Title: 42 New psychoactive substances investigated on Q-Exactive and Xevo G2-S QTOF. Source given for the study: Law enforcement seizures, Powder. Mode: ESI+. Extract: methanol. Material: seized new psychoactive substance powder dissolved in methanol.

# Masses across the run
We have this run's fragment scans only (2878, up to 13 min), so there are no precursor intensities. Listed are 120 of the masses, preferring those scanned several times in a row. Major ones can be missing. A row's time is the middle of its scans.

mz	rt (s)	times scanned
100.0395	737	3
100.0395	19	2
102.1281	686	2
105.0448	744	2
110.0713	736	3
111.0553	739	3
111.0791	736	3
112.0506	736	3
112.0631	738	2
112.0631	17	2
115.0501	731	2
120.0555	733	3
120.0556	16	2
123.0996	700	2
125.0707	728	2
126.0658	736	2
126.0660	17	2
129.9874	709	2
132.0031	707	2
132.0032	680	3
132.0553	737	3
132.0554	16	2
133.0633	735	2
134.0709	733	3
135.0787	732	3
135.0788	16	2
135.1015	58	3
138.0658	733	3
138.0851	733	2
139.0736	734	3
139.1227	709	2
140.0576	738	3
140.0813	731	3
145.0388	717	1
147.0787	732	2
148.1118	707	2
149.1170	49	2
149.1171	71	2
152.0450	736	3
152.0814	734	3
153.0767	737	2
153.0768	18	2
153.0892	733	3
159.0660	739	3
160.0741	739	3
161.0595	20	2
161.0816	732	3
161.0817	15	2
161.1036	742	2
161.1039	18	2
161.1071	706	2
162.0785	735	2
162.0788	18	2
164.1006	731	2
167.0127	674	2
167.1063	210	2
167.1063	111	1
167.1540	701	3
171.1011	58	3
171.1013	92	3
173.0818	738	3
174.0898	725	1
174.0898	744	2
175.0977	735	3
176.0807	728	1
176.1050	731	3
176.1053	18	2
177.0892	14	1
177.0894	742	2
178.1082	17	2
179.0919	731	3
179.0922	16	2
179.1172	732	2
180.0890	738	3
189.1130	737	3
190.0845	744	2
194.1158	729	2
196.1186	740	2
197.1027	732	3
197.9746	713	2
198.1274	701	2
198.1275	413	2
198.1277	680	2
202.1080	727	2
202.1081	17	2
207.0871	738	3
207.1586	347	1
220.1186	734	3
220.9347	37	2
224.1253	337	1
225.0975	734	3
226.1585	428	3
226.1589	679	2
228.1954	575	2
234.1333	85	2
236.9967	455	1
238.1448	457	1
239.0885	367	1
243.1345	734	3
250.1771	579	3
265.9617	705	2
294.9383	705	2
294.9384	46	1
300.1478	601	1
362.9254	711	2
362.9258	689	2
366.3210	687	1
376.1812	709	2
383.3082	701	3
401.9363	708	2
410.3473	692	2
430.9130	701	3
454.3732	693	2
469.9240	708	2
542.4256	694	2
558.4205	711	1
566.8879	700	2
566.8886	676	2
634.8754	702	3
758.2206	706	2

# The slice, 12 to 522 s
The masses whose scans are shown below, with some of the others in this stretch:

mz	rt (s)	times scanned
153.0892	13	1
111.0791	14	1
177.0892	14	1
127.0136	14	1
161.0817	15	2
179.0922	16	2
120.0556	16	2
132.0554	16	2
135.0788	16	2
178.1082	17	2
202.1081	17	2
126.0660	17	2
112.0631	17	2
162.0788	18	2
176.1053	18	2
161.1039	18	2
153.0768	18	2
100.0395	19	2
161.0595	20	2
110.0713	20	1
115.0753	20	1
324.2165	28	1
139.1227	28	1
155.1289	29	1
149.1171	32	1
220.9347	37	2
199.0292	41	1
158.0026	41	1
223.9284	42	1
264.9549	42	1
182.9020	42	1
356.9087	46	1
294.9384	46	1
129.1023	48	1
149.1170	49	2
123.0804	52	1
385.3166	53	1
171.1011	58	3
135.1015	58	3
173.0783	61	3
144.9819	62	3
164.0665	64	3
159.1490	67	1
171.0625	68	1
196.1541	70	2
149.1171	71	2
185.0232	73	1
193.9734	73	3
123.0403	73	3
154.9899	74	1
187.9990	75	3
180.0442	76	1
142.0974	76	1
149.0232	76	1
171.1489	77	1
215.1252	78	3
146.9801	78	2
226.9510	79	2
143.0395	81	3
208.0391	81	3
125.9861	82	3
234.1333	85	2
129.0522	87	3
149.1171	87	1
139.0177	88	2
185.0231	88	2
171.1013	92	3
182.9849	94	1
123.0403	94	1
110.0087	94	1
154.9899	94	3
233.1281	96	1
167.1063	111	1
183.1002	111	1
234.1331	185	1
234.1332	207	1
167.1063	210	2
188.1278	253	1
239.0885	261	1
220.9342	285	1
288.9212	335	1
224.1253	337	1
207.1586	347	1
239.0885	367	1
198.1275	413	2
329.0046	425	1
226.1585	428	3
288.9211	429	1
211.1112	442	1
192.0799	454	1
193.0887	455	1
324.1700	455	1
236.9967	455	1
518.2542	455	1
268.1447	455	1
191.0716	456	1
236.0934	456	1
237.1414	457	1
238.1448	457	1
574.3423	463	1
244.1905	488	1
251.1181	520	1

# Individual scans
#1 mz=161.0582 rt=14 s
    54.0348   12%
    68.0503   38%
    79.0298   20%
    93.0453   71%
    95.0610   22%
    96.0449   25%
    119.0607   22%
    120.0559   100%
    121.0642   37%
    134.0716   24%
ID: Fragments with one fitting formula: 95.0610 C5H7N2+, 68.0503 C4H6N+, 54.0348 C3H4N+. No confident formula. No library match.

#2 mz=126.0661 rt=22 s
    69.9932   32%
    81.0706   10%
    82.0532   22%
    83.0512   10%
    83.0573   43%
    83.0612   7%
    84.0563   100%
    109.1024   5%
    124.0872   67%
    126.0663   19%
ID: C5H8N3O+; most likely C5H7N3O as [M+H]+. No structure assigned. Some main peaks are unassigned, so the spectrum may be mixed.

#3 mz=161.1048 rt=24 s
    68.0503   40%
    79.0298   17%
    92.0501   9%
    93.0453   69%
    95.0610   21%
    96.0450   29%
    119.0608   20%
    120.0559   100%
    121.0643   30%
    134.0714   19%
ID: Tentative composition C8H14N2Na+. This ion alone may not settle the call.

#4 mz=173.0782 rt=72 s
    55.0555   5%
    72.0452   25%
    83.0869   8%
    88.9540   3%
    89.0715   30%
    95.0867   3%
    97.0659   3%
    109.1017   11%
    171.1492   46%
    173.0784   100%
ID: Tentative composition C6H14NaO4+. The call may need more than this one scan.

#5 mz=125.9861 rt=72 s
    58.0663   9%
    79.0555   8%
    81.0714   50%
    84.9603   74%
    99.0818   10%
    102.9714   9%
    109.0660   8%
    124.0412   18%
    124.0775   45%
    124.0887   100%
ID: No confident formula. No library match.

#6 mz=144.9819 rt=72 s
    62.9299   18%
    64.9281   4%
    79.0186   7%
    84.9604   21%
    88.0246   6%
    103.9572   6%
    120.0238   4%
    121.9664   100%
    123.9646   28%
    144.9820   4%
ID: Reads as inorganic or metal-containing ion. Confidence 0.80.

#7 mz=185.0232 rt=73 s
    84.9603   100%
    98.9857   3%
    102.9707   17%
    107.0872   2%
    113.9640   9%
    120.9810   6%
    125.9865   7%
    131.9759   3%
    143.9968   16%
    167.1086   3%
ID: Probably not a sample metabolite as such: calcium adduct ion, CaC6H8N3Na+. Confidence 0.73.

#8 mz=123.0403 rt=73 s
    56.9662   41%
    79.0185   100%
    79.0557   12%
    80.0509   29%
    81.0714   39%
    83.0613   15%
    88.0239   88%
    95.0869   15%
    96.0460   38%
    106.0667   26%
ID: No confident formula. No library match.

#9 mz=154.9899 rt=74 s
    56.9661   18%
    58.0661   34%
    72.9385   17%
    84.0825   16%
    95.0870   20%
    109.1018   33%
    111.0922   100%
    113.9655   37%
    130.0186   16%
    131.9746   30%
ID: No confident formula. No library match.

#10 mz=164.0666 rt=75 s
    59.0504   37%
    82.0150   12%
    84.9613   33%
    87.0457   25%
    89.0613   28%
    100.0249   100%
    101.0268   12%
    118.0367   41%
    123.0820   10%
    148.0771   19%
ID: No confident formula. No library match.

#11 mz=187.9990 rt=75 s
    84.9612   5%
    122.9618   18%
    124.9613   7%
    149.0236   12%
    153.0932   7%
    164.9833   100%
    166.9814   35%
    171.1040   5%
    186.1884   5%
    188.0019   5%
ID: Reads as inorganic or metal-containing ion. Confidence 0.80.

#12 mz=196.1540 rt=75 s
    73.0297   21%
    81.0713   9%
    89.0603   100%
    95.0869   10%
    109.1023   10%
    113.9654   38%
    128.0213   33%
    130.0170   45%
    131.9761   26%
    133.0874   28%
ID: C8H22NO4+; most likely C8H18O4 as [M+NH4]+. No structure assigned.

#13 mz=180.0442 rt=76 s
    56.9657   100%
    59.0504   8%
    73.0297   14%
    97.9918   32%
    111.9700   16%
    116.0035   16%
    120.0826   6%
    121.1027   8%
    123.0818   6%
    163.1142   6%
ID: Probably not a sample metabolite as such: calcium adduct ion, CaC6H10N3O+. Confidence 0.62.

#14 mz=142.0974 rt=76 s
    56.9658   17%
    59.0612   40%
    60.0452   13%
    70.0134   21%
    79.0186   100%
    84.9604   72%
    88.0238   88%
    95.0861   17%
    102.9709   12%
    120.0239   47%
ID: C6H12N3O+; most likely C6H11N3O as [M+H]+. No structure assigned. Some main peaks are unassigned, so the spectrum may be mixed.

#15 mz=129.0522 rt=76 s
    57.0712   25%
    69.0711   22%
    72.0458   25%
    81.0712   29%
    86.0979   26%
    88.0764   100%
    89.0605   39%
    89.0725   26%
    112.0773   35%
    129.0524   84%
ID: Fragments with one fitting formula: 89.0605 C4H9O2+, 57.0712 C4H9+. Often a marker: 89.0605 (polyethylene glycol unit); isomers are possible. No confident formula. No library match.

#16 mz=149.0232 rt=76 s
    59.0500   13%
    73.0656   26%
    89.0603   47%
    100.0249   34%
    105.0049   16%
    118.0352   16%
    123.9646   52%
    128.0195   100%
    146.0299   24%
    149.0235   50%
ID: Tentative composition C8H5O3+. The call may need more than this one scan. Some main peaks are unassigned, so the spectrum may be mixed.

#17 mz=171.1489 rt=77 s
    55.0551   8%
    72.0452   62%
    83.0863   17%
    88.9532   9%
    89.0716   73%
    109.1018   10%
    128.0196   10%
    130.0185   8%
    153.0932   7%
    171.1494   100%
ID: C9H19N2O+; most likely C9H18N2O as [M+H]+. No structure assigned. Confidence 0.89.
Ranked candidates for C9H18N2O [M+H]+:
- 3-Cyclohexyl-1,1-dimethylurea, CN(C)C(=O)NC1CCCCC1, p=0.48
- not listed, p=0.52
Assigned peaks:
- m/z 171.1494 precursor
- m/z 109.1018 C8H13+ loss of CH6N2O
- m/z 89.0716 C3H9N2O+ loss of C6H10
- m/z 83.0863 C6H11+ loss of C3H8N2O
- m/z 72.0452 C3H6NO+ loss of C6H13N
- m/z 55.0551 C4H7+

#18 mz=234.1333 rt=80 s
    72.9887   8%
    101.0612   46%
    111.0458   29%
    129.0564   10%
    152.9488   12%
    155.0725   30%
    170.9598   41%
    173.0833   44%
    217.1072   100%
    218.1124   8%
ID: [M+NH4]+ of C10H16O5, probably Lactone G (AA-DEG), O=C1CCCCC(=O)OCCOCCO1. This scan alone may not settle the call. Confidence 0.80.
Ranked candidates for C10H16O5 [M+NH4]+:
- Lactone G (AA-DEG), O=C1CCCCC(=O)OCCOCCO1, p=0.80
- not listed, p=0.20
Assigned peaks:
- m/z 217.1072 C10H17O5+ loss of NH3
- m/z 129.0564 C6H9O3+
- m/z 111.0458 C6H7O2+
- m/z 101.0612 C5H9O2+

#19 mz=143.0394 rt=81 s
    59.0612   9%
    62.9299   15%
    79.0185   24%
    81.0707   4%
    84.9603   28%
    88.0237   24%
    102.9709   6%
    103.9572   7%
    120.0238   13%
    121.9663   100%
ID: No confident formula. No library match.

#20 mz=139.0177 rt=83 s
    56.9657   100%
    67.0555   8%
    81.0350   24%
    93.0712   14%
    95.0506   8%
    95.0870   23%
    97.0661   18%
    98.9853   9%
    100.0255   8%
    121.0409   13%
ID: Probably not a sample metabolite as such: calcium adduct ion, CaC4H7N2O+. This scan alone may not settle the call. Confidence 0.77.

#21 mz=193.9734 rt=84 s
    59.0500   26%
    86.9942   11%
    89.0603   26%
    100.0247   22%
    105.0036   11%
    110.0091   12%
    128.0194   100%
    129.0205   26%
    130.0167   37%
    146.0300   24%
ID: No confident formula. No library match.

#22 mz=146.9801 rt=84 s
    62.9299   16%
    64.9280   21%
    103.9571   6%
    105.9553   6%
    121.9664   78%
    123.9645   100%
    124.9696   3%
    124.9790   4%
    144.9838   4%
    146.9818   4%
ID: Reads as inorganic or metal-containing ion. Confidence 0.80.

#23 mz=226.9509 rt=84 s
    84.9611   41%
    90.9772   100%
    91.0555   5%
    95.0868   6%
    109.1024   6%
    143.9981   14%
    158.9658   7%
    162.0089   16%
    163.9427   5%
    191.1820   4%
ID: Reads as salt cluster ion. Confidence 0.80.

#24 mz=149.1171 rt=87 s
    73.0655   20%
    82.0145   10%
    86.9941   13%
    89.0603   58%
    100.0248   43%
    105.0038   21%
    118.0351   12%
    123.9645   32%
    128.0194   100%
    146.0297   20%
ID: C7H17O3+; most likely C7H16O3 as [M+H]+. No structure assigned. Some main peaks are unassigned, so the spectrum may be mixed.

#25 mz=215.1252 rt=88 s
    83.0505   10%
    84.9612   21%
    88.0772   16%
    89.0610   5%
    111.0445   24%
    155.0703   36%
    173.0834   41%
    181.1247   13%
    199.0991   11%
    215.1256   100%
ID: Fragments with one fitting formula: 89.0610 C4H9O2+. No confident formula. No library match.

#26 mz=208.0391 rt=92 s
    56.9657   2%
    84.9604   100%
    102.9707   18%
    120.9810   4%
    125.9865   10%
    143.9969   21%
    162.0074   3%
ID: Probably not a sample metabolite as such: calcium adduct ion, CaC7H10N3O2+. Confidence 0.80.

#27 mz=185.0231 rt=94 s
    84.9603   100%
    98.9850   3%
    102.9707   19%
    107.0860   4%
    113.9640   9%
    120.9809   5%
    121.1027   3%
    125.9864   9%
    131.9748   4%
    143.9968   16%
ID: Probably not a sample metabolite as such: calcium adduct ion, CaC6H8N3Na+. Confidence 0.73.

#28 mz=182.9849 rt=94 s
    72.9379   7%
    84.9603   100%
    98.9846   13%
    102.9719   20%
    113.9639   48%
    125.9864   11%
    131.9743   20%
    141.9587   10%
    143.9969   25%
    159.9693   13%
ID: Reads as inorganic or metal-containing ion. Confidence 0.80.

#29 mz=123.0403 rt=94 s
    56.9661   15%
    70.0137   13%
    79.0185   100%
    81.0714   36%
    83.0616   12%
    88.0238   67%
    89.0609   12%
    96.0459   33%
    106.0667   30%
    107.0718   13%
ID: No confident formula. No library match.

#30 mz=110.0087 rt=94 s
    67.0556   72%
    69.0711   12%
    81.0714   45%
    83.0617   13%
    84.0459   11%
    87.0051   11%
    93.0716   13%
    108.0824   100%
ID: No confident formula. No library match.

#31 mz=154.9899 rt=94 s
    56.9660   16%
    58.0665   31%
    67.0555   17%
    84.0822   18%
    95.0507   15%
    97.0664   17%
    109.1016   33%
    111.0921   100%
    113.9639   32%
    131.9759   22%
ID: No confident formula. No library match.

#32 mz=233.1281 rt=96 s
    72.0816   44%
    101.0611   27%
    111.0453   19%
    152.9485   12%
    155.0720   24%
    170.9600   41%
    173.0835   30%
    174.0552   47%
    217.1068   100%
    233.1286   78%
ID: Tentative composition C13H17N2O2+. This ion alone may not settle the call.

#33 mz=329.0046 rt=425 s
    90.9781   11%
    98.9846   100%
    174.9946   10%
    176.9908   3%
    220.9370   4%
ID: Reads as inorganic or metal-containing ion. Confidence 0.80.

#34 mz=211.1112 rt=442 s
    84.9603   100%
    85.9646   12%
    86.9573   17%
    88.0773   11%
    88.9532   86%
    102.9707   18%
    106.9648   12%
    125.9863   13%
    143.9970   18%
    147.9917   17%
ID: Fragments with one fitting formula: 88.0773 C4H10NO+. No confident formula. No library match.

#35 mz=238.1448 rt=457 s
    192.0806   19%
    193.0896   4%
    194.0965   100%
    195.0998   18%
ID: Candidate ion formulas, none certain: C10H24NO3S+ 0.13. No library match.

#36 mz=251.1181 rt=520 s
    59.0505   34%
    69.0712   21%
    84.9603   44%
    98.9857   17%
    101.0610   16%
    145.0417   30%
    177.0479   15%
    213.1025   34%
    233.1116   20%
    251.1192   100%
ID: Fragments with one fitting formula: 69.0712 C5H9+, 59.0505 C3H7O+. No confident formula. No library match.

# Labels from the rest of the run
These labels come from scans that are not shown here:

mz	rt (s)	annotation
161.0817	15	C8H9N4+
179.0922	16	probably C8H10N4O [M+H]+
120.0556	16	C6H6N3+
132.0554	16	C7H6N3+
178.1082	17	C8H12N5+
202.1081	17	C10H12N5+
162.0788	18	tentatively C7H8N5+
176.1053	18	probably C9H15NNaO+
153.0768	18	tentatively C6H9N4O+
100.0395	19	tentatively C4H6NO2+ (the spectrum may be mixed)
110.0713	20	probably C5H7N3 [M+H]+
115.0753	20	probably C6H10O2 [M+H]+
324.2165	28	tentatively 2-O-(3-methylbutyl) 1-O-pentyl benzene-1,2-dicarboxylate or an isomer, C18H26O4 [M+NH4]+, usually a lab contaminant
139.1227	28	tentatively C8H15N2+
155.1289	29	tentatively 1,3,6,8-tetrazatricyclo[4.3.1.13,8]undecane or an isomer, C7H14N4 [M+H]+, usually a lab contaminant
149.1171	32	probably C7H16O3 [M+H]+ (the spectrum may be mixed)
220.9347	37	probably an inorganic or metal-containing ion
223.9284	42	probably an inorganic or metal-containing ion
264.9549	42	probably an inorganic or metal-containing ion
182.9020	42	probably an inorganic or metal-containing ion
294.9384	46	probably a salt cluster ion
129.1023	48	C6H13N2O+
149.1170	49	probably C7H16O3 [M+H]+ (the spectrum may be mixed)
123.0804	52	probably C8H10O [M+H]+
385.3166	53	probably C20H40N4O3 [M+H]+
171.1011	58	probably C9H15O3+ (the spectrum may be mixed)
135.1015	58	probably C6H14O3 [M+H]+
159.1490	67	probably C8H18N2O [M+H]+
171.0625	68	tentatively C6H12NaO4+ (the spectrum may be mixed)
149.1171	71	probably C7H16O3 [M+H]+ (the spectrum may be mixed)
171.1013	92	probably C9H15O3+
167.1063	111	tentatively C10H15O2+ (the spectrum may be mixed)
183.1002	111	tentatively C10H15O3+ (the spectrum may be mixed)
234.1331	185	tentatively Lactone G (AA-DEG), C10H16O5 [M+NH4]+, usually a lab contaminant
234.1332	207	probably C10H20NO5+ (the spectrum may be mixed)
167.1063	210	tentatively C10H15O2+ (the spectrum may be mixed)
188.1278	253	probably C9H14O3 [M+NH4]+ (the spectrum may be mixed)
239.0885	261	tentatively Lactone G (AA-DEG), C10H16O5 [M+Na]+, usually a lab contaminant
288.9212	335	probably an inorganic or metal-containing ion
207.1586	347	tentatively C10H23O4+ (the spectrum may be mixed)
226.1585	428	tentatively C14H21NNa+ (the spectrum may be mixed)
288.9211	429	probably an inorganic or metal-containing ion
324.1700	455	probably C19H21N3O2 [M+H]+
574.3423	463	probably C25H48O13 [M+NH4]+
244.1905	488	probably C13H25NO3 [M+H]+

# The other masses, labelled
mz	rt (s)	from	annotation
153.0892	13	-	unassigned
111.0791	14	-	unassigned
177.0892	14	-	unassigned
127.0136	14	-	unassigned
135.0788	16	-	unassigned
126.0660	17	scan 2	probably C5H7N3O [M+H]+ (the spectrum may be mixed)
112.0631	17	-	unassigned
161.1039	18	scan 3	tentatively C8H14N2Na+
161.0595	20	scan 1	unassigned
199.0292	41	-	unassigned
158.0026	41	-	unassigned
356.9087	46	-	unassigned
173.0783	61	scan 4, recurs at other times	tentatively C6H14NaO4+ (perhaps background, or a peak's tail)
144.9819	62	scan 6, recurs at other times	probably an inorganic or metal-containing ion (perhaps background, or a peak's tail)
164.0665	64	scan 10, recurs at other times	unassigned (perhaps background, or a peak's tail)
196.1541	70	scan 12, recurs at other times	probably C8H18O4 [M+NH4]+ (perhaps background, or a peak's tail)
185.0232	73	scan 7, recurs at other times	probably a calcium adduct ion (perhaps background, or a peak's tail)
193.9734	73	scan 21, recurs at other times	unassigned (perhaps background, or a peak's tail)
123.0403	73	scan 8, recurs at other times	unassigned (perhaps background, or a peak's tail)
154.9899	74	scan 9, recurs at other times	unassigned (perhaps background, or a peak's tail)
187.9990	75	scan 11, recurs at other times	probably an inorganic or metal-containing ion (perhaps background, or a peak's tail)
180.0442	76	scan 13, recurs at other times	probably a calcium adduct ion (perhaps background, or a peak's tail)
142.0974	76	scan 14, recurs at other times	probably C6H11N3O [M+H]+ (the spectrum may be mixed) (perhaps background, or a peak's tail)
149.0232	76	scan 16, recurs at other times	tentatively C8H5O3+ (the spectrum may be mixed) (perhaps background, or a peak's tail)
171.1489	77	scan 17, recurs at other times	probably C9H18N2O [M+H]+ (perhaps background, or a peak's tail)
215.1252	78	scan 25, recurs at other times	unassigned (perhaps background, or a peak's tail)
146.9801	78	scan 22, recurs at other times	probably an inorganic or metal-containing ion (perhaps background, or a peak's tail)
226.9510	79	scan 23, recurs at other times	probably a salt cluster ion (perhaps background, or a peak's tail)
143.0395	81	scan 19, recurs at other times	unassigned (perhaps background, or a peak's tail)
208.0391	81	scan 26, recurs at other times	probably a calcium adduct ion (perhaps background, or a peak's tail)
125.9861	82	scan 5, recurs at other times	unassigned (perhaps background, or a peak's tail)
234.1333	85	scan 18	likely Lactone G (AA-DEG), C10H16O5 [M+NH4]+, usually a lab contaminant
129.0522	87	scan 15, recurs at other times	unassigned (perhaps background, or a peak's tail)
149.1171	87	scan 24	probably C7H16O3 [M+H]+ (the spectrum may be mixed)
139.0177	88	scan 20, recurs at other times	probably a calcium adduct ion (perhaps background, or a peak's tail)
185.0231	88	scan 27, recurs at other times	probably a calcium adduct ion (perhaps background, or a peak's tail)
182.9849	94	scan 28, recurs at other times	probably an inorganic or metal-containing ion (perhaps background, or a peak's tail)
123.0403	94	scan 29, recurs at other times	unassigned (perhaps background, or a peak's tail)
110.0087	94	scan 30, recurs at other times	unassigned (perhaps background, or a peak's tail)
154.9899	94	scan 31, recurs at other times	unassigned (perhaps background, or a peak's tail)
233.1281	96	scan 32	tentatively C13H17N2O2+
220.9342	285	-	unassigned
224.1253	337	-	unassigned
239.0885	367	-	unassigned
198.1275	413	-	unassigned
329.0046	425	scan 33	probably an inorganic or metal-containing ion
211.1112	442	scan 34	unassigned
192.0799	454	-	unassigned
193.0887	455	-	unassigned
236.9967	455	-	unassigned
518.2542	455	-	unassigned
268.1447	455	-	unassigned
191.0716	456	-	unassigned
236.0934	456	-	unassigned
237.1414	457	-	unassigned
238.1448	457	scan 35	unassigned
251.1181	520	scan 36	unassigned